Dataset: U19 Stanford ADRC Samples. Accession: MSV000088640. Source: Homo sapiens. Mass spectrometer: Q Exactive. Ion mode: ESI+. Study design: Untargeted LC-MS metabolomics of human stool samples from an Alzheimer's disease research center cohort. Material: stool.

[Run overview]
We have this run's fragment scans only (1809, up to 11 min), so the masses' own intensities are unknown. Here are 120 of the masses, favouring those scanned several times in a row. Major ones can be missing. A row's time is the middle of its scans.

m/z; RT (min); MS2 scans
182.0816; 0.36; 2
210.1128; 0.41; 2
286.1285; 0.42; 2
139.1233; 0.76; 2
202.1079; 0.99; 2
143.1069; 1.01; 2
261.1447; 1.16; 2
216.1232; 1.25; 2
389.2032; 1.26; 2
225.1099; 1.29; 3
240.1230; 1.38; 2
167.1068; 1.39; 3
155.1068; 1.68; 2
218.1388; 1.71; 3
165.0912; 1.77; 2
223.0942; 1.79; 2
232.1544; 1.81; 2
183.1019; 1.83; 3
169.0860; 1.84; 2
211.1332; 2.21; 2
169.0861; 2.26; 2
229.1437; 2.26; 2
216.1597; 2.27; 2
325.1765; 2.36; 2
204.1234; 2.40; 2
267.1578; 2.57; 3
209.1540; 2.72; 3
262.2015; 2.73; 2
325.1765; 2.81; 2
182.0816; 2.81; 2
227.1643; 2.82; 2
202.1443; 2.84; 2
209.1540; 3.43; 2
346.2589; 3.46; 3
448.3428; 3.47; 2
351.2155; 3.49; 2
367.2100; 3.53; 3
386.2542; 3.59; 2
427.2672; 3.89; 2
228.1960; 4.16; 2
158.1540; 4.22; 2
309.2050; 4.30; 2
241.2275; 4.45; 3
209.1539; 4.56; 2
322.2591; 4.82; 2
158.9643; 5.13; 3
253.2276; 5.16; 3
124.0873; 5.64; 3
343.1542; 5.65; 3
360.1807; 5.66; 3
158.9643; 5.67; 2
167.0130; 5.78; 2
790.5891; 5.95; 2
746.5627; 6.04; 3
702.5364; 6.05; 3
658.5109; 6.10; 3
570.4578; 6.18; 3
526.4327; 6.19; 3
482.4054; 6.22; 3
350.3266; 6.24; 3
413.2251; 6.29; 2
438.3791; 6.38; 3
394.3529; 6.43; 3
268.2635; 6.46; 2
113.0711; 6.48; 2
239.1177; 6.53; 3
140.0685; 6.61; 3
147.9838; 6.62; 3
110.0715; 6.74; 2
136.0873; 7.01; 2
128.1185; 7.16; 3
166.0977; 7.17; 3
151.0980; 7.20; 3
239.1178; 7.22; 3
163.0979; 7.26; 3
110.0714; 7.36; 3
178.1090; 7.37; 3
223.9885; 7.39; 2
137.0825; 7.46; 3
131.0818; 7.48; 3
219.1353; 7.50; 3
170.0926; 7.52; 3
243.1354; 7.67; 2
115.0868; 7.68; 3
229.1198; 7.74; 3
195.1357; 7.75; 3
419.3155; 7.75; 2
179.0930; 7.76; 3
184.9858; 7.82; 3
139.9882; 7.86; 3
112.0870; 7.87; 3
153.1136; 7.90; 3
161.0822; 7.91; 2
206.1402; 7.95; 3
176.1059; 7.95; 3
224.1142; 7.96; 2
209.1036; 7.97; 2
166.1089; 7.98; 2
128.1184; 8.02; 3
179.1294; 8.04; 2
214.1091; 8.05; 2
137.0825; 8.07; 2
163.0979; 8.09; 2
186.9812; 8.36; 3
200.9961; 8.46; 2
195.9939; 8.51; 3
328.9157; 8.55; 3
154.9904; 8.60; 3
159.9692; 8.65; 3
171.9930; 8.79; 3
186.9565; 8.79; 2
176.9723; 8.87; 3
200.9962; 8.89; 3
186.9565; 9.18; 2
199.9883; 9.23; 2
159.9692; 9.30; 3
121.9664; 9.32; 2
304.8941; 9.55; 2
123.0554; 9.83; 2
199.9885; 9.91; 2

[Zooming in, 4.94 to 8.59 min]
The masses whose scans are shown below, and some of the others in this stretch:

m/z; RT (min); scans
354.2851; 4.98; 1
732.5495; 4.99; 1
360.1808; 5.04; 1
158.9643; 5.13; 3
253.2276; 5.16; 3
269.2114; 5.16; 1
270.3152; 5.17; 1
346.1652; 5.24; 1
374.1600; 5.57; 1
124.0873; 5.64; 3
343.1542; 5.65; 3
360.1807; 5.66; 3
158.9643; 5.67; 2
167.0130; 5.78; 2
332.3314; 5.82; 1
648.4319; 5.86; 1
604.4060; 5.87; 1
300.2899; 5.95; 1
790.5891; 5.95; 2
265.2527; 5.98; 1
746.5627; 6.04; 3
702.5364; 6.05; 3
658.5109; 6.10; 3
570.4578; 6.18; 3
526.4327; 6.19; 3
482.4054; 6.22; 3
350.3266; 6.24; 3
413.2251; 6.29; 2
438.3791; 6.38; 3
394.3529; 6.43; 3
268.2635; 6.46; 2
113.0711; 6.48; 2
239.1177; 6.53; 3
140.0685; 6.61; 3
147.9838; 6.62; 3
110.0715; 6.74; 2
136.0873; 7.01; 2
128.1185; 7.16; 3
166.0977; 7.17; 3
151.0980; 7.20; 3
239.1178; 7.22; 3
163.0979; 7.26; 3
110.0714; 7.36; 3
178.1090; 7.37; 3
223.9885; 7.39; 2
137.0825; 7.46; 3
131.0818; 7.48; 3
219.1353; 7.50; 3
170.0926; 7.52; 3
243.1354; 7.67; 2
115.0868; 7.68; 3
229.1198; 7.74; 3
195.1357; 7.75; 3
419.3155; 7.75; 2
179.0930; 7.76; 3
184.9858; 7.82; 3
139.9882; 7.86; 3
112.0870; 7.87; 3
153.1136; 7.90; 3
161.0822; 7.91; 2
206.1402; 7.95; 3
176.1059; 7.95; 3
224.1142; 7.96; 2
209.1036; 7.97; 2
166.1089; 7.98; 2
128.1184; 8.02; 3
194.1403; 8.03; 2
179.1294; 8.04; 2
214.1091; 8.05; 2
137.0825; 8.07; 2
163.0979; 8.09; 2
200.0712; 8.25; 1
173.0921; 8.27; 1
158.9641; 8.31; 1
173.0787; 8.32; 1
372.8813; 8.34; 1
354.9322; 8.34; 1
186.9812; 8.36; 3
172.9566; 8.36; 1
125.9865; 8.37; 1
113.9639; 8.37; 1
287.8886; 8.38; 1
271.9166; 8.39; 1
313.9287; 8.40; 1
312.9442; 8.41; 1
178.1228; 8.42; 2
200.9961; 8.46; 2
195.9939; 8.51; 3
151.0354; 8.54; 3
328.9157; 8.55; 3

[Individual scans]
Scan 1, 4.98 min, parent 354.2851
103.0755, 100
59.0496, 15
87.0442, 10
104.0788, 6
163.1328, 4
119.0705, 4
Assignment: Ion C17H40NO6+, likely [M+NH4]+ of C17H36O6; structure open. Confidence 0.93. Class: Organooxygen compounds.
Ranked candidates for C17H36O6 [M+NH4]+:
CCCCOCCOCCOCOCCOCCOCCCC, p=0.42
other, p=0.58
Peaks:
103.0755: C5H11O2+
87.0442: C4H7O2+
59.0496: C3H7O+

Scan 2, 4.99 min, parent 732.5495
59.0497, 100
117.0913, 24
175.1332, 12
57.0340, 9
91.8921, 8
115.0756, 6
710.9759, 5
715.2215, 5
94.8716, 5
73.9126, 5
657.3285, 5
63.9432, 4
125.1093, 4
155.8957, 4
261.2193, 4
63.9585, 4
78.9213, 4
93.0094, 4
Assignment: By mass alone: 117.0913 C6H13O2+, 115.0756 C6H11O2+, 59.0497 C3H7O+, 57.0340 C3H5O+.

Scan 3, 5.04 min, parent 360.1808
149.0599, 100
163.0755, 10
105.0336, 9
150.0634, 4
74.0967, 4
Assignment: Tentative composition C20H26NO5+. Confidence 0.53.
Peaks:
163.0755: C10H11O2+ loss of C10H15NO3
149.0599: C9H9O2+
105.0336: C7H5O+

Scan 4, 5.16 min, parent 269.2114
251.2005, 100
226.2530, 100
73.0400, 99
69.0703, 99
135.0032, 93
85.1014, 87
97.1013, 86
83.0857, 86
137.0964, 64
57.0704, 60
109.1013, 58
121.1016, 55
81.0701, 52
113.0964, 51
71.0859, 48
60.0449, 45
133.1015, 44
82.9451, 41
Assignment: Composition C16H29O3+; not identified further. Confidence 0.99.
Peaks:
251.2005: C16H27O2+ loss of H2O
137.0964: C9H13O+ loss of C7H16O2
133.1015: C10H13+
121.1016: C9H13+ loss of C7H16O3
113.0964: C7H13O+ loss of C9H16O2
109.1013: C8H13+ loss of C8H16O3
97.1013: C7H13+ loss of C9H16O3
85.1014: C6H13+ loss of C10H16O3
83.0857: C6H11+ loss of C10H18O3
81.0701: C6H9+ loss of C10H20O3
71.0859: C5H11+ loss of C11H18O3
69.0703: C5H9+
57.0704: C4H9+

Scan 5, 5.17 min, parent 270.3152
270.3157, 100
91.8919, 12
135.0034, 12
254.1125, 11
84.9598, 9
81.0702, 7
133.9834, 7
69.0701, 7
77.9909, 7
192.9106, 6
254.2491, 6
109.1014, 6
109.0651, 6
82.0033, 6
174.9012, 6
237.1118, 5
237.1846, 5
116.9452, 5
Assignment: Tentative composition C18H40N+. May be an in-source fragment.

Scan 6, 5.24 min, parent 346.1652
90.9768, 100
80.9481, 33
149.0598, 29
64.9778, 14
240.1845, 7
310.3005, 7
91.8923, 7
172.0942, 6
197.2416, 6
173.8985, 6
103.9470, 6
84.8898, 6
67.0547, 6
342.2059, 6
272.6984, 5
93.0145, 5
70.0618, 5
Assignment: Tentative composition C19H24NO5+. Another ion of the same compound would help confirm this. Some main peaks are unassigned, so the spectrum may be mixed.

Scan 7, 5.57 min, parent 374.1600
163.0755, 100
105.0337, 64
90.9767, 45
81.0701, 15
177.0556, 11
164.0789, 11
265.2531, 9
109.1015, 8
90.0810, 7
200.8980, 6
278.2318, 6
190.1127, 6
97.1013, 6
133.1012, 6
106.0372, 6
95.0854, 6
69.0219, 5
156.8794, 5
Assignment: Ion C20H24NO6+, likely [M+NH4]+ of C20H20O6; structure open. Confidence 0.94.
Peaks:
177.0556: C10H9O3+ loss of C10H15NO3
163.0755: C10H11O2+
133.1012: C10H13+
109.1015: C8H13+
105.0337: C7H5O+
97.1013: C7H13+
95.0854: C7H11+
81.0701: C6H9+

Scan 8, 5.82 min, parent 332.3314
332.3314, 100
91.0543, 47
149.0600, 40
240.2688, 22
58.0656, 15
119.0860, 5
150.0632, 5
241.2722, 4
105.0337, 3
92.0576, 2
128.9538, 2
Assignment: Composition C23H42N+; not identified further. Confidence 1.00. Class: Benzene and substituted derivatives.
Peaks:
332.3314: precursor
240.2688: C16H34N+ loss of C7H8
119.0860: C9H11+
91.0543: C7H7+
58.0656: C3H8N+

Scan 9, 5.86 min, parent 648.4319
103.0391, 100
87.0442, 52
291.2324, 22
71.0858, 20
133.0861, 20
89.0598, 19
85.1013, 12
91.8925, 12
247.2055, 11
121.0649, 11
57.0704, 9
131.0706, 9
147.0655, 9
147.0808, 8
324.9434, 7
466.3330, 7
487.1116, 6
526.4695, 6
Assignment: Ion C33H62NO11+, likely [M+NH4]+ of C33H58O11; structure open. Confidence 0.96. Class: Phenol ethers.
Ranked candidates for C33H58O11 [M+NH4]+:
CCCCCCCCCc1ccc(OCCOCCOCCOCCOCCOCCOCCOCCOCC(=O)O)cc1 (in silico), p=0.20
CCC(C)CCC(CC)c1ccc(OCCOCCOCCOCCOCCOCCOCCOCCOCC(=O)O)cc1, p=0.04
other, p=0.76
Peaks:
291.2324: C19H31O2+
247.2055: C17H27O+
147.0808: C10H11O+
147.0655: C6H11O4+
133.0861: C6H13O3+
131.0706: C6H11O3+
121.0649: C8H9O+
103.0391: C4H7O3+
89.0598: C4H9O2+
87.0442: C4H7O2+
85.1013: C6H13+
71.0858: C5H11+
57.0704: C4H9+

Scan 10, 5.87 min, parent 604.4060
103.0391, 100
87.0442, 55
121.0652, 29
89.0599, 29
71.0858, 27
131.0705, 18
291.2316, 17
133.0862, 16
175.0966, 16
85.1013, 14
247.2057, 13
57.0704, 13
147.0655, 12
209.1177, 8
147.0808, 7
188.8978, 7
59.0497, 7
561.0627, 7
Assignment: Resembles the [M+NH4]+ spectrum of Nonoxynol-9 (CCCCCCCCCc1ccc(OCCOCCOCCOCCOCCOCCOCCOCCOCCO)cc1, m/z 634.4525); the precursor differs by -C2H6. Likely C31H54O10, observed as [M+NH4]+. Treat the relationship as a lead only.
Peaks:
291.2316: C19H31O2+
247.2057: C17H27O+
209.1177: C12H17O3+
175.0966: C8H15O4+
147.0808: C10H11O+
147.0655: C6H11O4+
133.0862: C6H13O3+
131.0705: C6H11O3+
121.0652: C8H9O+
103.0391: C4H7O3+
89.0599: C4H9O2+
87.0442: C4H7O2+
85.1013: C6H13+
71.0858: C5H11+
57.0704: C4H9+

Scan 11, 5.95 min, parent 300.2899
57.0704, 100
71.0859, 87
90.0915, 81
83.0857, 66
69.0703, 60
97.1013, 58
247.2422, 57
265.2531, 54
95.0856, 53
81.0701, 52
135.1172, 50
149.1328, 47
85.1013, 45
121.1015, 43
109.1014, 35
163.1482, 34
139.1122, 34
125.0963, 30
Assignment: Composition C18H38NO2+; not identified further. May be an in-source fragment. Confidence 1.00.
Peaks:
265.2531: C18H33O+ loss of H2O + NH3
247.2422: C18H31+ loss of 2 H2O + NH3
163.1482: C12H19+
149.1328: C11H17+
139.1122: C9H15O+
135.1172: C10H15+
125.0963: C8H13O+
121.1015: C9H13+
109.1014: C8H13+
97.1013: C7H13+
95.0856: C7H11+
90.0915: C4H12NO+
85.1013: C6H13+
83.0857: C6H11+
81.0701: C6H9+
71.0859: C5H11+
69.0703: C5H9+
57.0704: C4H9+

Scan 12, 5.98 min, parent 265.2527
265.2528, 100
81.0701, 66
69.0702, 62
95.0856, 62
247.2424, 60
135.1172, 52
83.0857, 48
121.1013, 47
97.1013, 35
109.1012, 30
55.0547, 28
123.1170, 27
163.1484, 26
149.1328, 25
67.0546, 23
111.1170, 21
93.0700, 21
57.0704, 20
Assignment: Composition C18H33O+; not identified further. Confidence 1.00. Class: Fatty Acyls.
Peaks:
265.2528: precursor
247.2424: C18H31+ loss of H2O
163.1484: C12H19+ loss of C6H14O
149.1328: C11H17+ loss of C7H16O
135.1172: C10H15+ loss of C8H18O
123.1170: C9H15+ loss of C9H18O
121.1013: C9H13+ loss of C9H20O
111.1170: C8H15+ loss of C10H18O
109.1012: C8H13+ loss of C10H20O
97.1013: C7H13+ loss of C11H20O
95.0856: C7H11+ loss of C11H22O
93.0700: C7H9+ loss of C11H24O
83.0857: C6H11+ loss of C12H22O
81.0701: C6H9+ loss of C12H24O
69.0702: C5H9+ loss of C13H24O
67.0546: C5H7+ loss of C13H26O
57.0704: C4H9+
55.0547: C4H7+

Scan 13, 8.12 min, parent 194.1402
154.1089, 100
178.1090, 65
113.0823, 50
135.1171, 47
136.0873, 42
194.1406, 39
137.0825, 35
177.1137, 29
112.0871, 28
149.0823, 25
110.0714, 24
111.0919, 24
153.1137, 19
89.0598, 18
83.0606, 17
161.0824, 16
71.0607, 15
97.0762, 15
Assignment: Tentative composition C9H16N5+. Confidence 0.57.
Peaks:
194.1406: precursor
178.1090: C8H12N5+ loss of CH4
154.1089: C6H12N5+ loss of C3H4
153.1137: C7H13N4+ loss of C2H3N
149.0823: C7H9N4+ loss of C2H7N
137.0825: C6H9N4+ loss of C3H7N
136.0873: C7H10N3+ loss of C2H6N2
113.0823: C4H9N4+ loss of C5H7N
112.0871: C5H10N3+ loss of C4H6N2
111.0919: C6H11N2+ loss of C3H5N3
110.0714: C5H8N3+ loss of C4H8N2
97.0762: C5H9N2+ loss of C4H7N3
83.0606: C4H7N2+ loss of C5H9N3
71.0607: C3H7N2+ loss of C6H9N3

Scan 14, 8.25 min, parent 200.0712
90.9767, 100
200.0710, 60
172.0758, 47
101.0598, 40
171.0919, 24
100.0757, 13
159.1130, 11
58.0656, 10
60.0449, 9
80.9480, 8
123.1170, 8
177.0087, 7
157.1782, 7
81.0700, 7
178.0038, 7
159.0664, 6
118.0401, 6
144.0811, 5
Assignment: Neutral losses: CO to 172.0758. By mass alone: 144.0811 C10H10N+, 60.0449 C2H6NO+, 58.0656 C3H8N+.

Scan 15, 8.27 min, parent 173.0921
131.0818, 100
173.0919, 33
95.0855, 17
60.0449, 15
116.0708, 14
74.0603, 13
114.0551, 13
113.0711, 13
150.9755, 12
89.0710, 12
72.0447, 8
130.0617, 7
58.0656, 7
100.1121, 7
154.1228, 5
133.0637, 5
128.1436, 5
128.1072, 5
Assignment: Composition C7H13N2O3+; not identified further. Confidence 0.98.
Peaks:
173.0919: precursor
131.0818: C5H11N2O2+ loss of C2H2O
116.0708: C5H10NO2+ loss of C2H3NO
114.0551: C5H8NO2+ loss of C2H5NO
113.0711: C5H9N2O+ loss of C2H4O2
89.0710: C3H9N2O+ loss of C4H4O2
74.0603: C3H8NO+ loss of C4H5NO2
72.0447: C3H6NO+ loss of C4H7NO2
60.0449: C2H6NO+ loss of C5H7NO2
58.0656: C3H8N+ loss of C4H5NO3

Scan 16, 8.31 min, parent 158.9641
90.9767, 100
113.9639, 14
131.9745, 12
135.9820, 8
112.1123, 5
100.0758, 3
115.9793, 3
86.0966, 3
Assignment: Reads as salt cluster ion. Confidence 0.80.

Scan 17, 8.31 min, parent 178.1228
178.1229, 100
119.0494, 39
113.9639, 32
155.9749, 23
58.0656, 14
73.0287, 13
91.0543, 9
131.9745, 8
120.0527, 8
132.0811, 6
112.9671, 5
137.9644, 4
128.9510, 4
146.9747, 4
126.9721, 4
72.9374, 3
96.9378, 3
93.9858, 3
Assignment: Tentative composition C11H16NO+.

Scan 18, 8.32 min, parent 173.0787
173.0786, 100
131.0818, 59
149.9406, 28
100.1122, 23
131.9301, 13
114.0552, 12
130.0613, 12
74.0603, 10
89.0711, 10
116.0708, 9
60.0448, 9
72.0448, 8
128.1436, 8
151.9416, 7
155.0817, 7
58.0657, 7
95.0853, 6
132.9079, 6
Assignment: Reads as inorganic or metal-containing ion. A better scan would help confirm this. Confidence 0.78.

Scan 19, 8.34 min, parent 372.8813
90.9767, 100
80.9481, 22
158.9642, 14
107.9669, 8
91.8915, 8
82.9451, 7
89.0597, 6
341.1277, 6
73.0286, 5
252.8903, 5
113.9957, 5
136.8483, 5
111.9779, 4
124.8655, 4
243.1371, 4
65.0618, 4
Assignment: By mass alone: 89.0597 C4H9O2+, 73.0286 C3H5O2+.

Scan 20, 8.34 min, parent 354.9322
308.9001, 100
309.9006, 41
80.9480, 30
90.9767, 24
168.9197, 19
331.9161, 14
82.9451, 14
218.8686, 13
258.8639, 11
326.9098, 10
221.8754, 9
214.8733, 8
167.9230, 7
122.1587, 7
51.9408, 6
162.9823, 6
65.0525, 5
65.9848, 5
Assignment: Reads as inorganic or metal-containing ion. Confidence 0.80.

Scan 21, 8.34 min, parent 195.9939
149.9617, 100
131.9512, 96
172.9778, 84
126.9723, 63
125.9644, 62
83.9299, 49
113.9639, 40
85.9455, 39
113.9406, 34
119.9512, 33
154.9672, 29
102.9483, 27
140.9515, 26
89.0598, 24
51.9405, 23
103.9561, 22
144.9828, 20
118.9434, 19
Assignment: Reads as inorganic or metal-containing ion. Confidence 0.80.

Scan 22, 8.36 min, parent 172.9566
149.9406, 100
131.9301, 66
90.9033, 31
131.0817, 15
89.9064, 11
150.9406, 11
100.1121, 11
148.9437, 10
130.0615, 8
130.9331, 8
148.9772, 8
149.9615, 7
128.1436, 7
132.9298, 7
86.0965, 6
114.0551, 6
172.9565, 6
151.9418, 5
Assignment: Reads as inorganic or metal-containing ion. Confidence 0.80.

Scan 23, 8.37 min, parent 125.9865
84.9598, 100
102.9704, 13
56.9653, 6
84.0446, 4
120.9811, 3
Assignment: Likely calcium adduct ion: CaC3H4NO2+. Confidence 0.65.

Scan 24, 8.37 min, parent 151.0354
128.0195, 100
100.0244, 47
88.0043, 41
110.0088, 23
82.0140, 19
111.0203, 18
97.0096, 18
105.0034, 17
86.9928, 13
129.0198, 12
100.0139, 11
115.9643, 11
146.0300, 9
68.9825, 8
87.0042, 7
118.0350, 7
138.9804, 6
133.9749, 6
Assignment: Likely magnesium adduct ion: MgC5H7N2O2+. A better scan would help confirm this. Confidence 0.77.

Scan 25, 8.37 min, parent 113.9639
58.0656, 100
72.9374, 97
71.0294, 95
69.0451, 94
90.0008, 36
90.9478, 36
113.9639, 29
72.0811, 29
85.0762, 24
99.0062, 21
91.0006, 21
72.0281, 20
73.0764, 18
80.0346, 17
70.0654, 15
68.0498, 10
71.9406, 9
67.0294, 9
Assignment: Unassigned.

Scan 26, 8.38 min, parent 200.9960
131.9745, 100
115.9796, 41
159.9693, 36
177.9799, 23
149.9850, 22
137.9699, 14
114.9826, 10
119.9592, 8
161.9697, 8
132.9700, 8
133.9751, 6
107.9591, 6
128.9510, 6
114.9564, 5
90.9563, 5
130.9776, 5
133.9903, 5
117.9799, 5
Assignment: Reads as inorganic or metal-containing ion. Confidence 0.80.

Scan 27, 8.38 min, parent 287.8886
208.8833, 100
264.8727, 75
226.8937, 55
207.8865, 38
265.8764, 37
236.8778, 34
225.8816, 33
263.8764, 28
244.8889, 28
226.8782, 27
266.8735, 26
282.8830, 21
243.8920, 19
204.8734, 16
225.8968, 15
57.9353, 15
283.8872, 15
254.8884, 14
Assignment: Reads as inorganic or metal-containing ion. Confidence 0.80.

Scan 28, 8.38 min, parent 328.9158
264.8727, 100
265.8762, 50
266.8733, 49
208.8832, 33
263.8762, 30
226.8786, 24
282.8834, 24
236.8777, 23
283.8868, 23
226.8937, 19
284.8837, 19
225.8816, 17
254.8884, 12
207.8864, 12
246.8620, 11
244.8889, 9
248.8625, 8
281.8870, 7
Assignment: Reads as inorganic or metal-containing ion. Confidence 0.80.

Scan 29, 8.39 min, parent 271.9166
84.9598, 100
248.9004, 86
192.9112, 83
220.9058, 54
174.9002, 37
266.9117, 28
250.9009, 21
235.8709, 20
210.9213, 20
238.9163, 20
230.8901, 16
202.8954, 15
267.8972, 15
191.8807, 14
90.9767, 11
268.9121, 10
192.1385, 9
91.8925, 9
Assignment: Reads as inorganic or metal-containing ion. Confidence 0.80.

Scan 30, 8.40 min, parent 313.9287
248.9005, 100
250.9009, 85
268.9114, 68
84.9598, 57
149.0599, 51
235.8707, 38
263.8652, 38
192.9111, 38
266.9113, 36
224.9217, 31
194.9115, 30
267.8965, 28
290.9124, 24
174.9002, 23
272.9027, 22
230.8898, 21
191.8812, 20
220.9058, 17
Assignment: Reads as inorganic or metal-containing ion. Confidence 0.80.

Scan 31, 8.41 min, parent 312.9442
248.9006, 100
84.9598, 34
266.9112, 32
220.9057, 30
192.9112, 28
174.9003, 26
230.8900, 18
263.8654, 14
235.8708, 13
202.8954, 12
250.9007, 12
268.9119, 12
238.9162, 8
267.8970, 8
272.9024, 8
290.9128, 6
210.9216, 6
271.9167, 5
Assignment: Reads as inorganic or metal-containing ion. Confidence 0.80.

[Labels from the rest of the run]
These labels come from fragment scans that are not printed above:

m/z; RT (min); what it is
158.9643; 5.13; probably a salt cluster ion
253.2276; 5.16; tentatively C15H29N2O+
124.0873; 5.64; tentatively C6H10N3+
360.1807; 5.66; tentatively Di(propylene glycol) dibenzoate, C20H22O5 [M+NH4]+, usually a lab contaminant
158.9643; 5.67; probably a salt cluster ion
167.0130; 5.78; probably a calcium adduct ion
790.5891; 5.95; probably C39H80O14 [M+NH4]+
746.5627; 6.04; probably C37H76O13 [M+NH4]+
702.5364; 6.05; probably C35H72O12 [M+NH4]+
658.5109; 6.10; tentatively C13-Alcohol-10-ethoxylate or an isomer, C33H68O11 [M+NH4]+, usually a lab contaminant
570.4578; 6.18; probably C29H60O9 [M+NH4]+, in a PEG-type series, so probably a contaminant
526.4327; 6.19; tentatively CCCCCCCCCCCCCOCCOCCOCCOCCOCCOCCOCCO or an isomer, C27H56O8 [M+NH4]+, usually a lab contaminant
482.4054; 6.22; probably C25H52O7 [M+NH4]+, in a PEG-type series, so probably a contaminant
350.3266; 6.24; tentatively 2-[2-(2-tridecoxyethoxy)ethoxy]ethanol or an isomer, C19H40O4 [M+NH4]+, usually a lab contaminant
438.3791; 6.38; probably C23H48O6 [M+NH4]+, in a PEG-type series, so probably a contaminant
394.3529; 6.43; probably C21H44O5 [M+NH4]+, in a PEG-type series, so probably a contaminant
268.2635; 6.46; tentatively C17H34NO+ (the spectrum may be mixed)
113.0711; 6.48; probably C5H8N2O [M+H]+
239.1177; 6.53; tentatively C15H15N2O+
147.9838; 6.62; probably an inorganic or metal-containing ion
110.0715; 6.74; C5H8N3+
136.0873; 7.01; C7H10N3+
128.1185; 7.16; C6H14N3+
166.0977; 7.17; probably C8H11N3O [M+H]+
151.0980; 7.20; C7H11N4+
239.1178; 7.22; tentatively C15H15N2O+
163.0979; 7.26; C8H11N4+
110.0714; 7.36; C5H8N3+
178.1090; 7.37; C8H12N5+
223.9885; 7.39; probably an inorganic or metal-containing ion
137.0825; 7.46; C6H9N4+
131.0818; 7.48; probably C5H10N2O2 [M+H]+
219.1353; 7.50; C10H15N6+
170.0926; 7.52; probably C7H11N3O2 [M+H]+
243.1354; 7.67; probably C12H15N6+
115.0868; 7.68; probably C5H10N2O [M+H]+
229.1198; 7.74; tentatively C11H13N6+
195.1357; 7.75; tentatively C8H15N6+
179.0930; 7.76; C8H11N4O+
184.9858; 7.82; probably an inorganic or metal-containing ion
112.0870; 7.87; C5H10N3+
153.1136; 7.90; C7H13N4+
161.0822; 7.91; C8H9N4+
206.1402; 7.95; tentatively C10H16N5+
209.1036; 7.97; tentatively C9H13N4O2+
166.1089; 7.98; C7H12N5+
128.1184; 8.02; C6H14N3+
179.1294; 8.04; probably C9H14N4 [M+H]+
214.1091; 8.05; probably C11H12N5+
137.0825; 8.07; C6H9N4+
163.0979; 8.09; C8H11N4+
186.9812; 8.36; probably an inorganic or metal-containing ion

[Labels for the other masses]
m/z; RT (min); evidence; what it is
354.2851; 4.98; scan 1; probably C17H36O6 [M+NH4]+
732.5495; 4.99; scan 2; unknown
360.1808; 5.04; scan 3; tentatively C20H26NO5+
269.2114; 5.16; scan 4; C16H29O3+
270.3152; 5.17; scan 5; tentatively C18H40N+
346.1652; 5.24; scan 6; tentatively C19H24NO5+ (the spectrum may be mixed)
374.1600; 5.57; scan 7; probably C20H20O6 [M+NH4]+
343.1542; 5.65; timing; probably [M+H]+ of the molecule that gives 360.1807 (tentatively Di(propylene glycol) dibenzoate), usually a lab contaminant
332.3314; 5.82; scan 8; C23H42N+
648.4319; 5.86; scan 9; probably C33H58O11 [M+NH4]+
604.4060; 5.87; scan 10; probably C31H54O10 [M+NH4]+
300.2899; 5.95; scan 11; C18H38NO2+
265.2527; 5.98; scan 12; C18H33O+
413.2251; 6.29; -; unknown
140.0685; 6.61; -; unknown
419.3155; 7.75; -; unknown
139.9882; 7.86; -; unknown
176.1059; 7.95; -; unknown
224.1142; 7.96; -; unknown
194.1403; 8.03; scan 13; tentatively C9H16N5+
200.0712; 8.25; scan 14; unknown
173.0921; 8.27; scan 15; C7H13N2O3+
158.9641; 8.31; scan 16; probably a salt cluster ion
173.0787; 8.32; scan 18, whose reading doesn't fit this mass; unknown
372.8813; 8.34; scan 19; unknown
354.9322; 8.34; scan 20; probably an inorganic or metal-containing ion
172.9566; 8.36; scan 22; probably an inorganic or metal-containing ion
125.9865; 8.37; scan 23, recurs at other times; probably a calcium adduct ion (perhaps background, or a peak's tail)
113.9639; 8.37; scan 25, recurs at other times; unknown (perhaps background, or a peak's tail)
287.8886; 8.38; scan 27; probably an inorganic or metal-containing ion
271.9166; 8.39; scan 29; probably an inorganic or metal-containing ion
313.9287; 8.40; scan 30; probably an inorganic or metal-containing ion
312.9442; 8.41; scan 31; probably an inorganic or metal-containing ion
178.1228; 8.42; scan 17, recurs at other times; tentatively C11H16NO+ (perhaps background, or a peak's tail)
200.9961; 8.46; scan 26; probably an inorganic or metal-containing ion
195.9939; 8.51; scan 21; probably an inorganic or metal-containing ion
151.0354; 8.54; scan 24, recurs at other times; probably a magnesium adduct ion (perhaps background, or a peak's tail)
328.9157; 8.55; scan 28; probably an inorganic or metal-containing ion

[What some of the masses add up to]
- At 5.66 min, 2 masses probably come from one molecule, tentatively Di(propylene glycol) dibenzoate (C20H22O5), usually a lab contaminant: 360.1807 [M+NH4]+ and 343.1542 [M+H]+.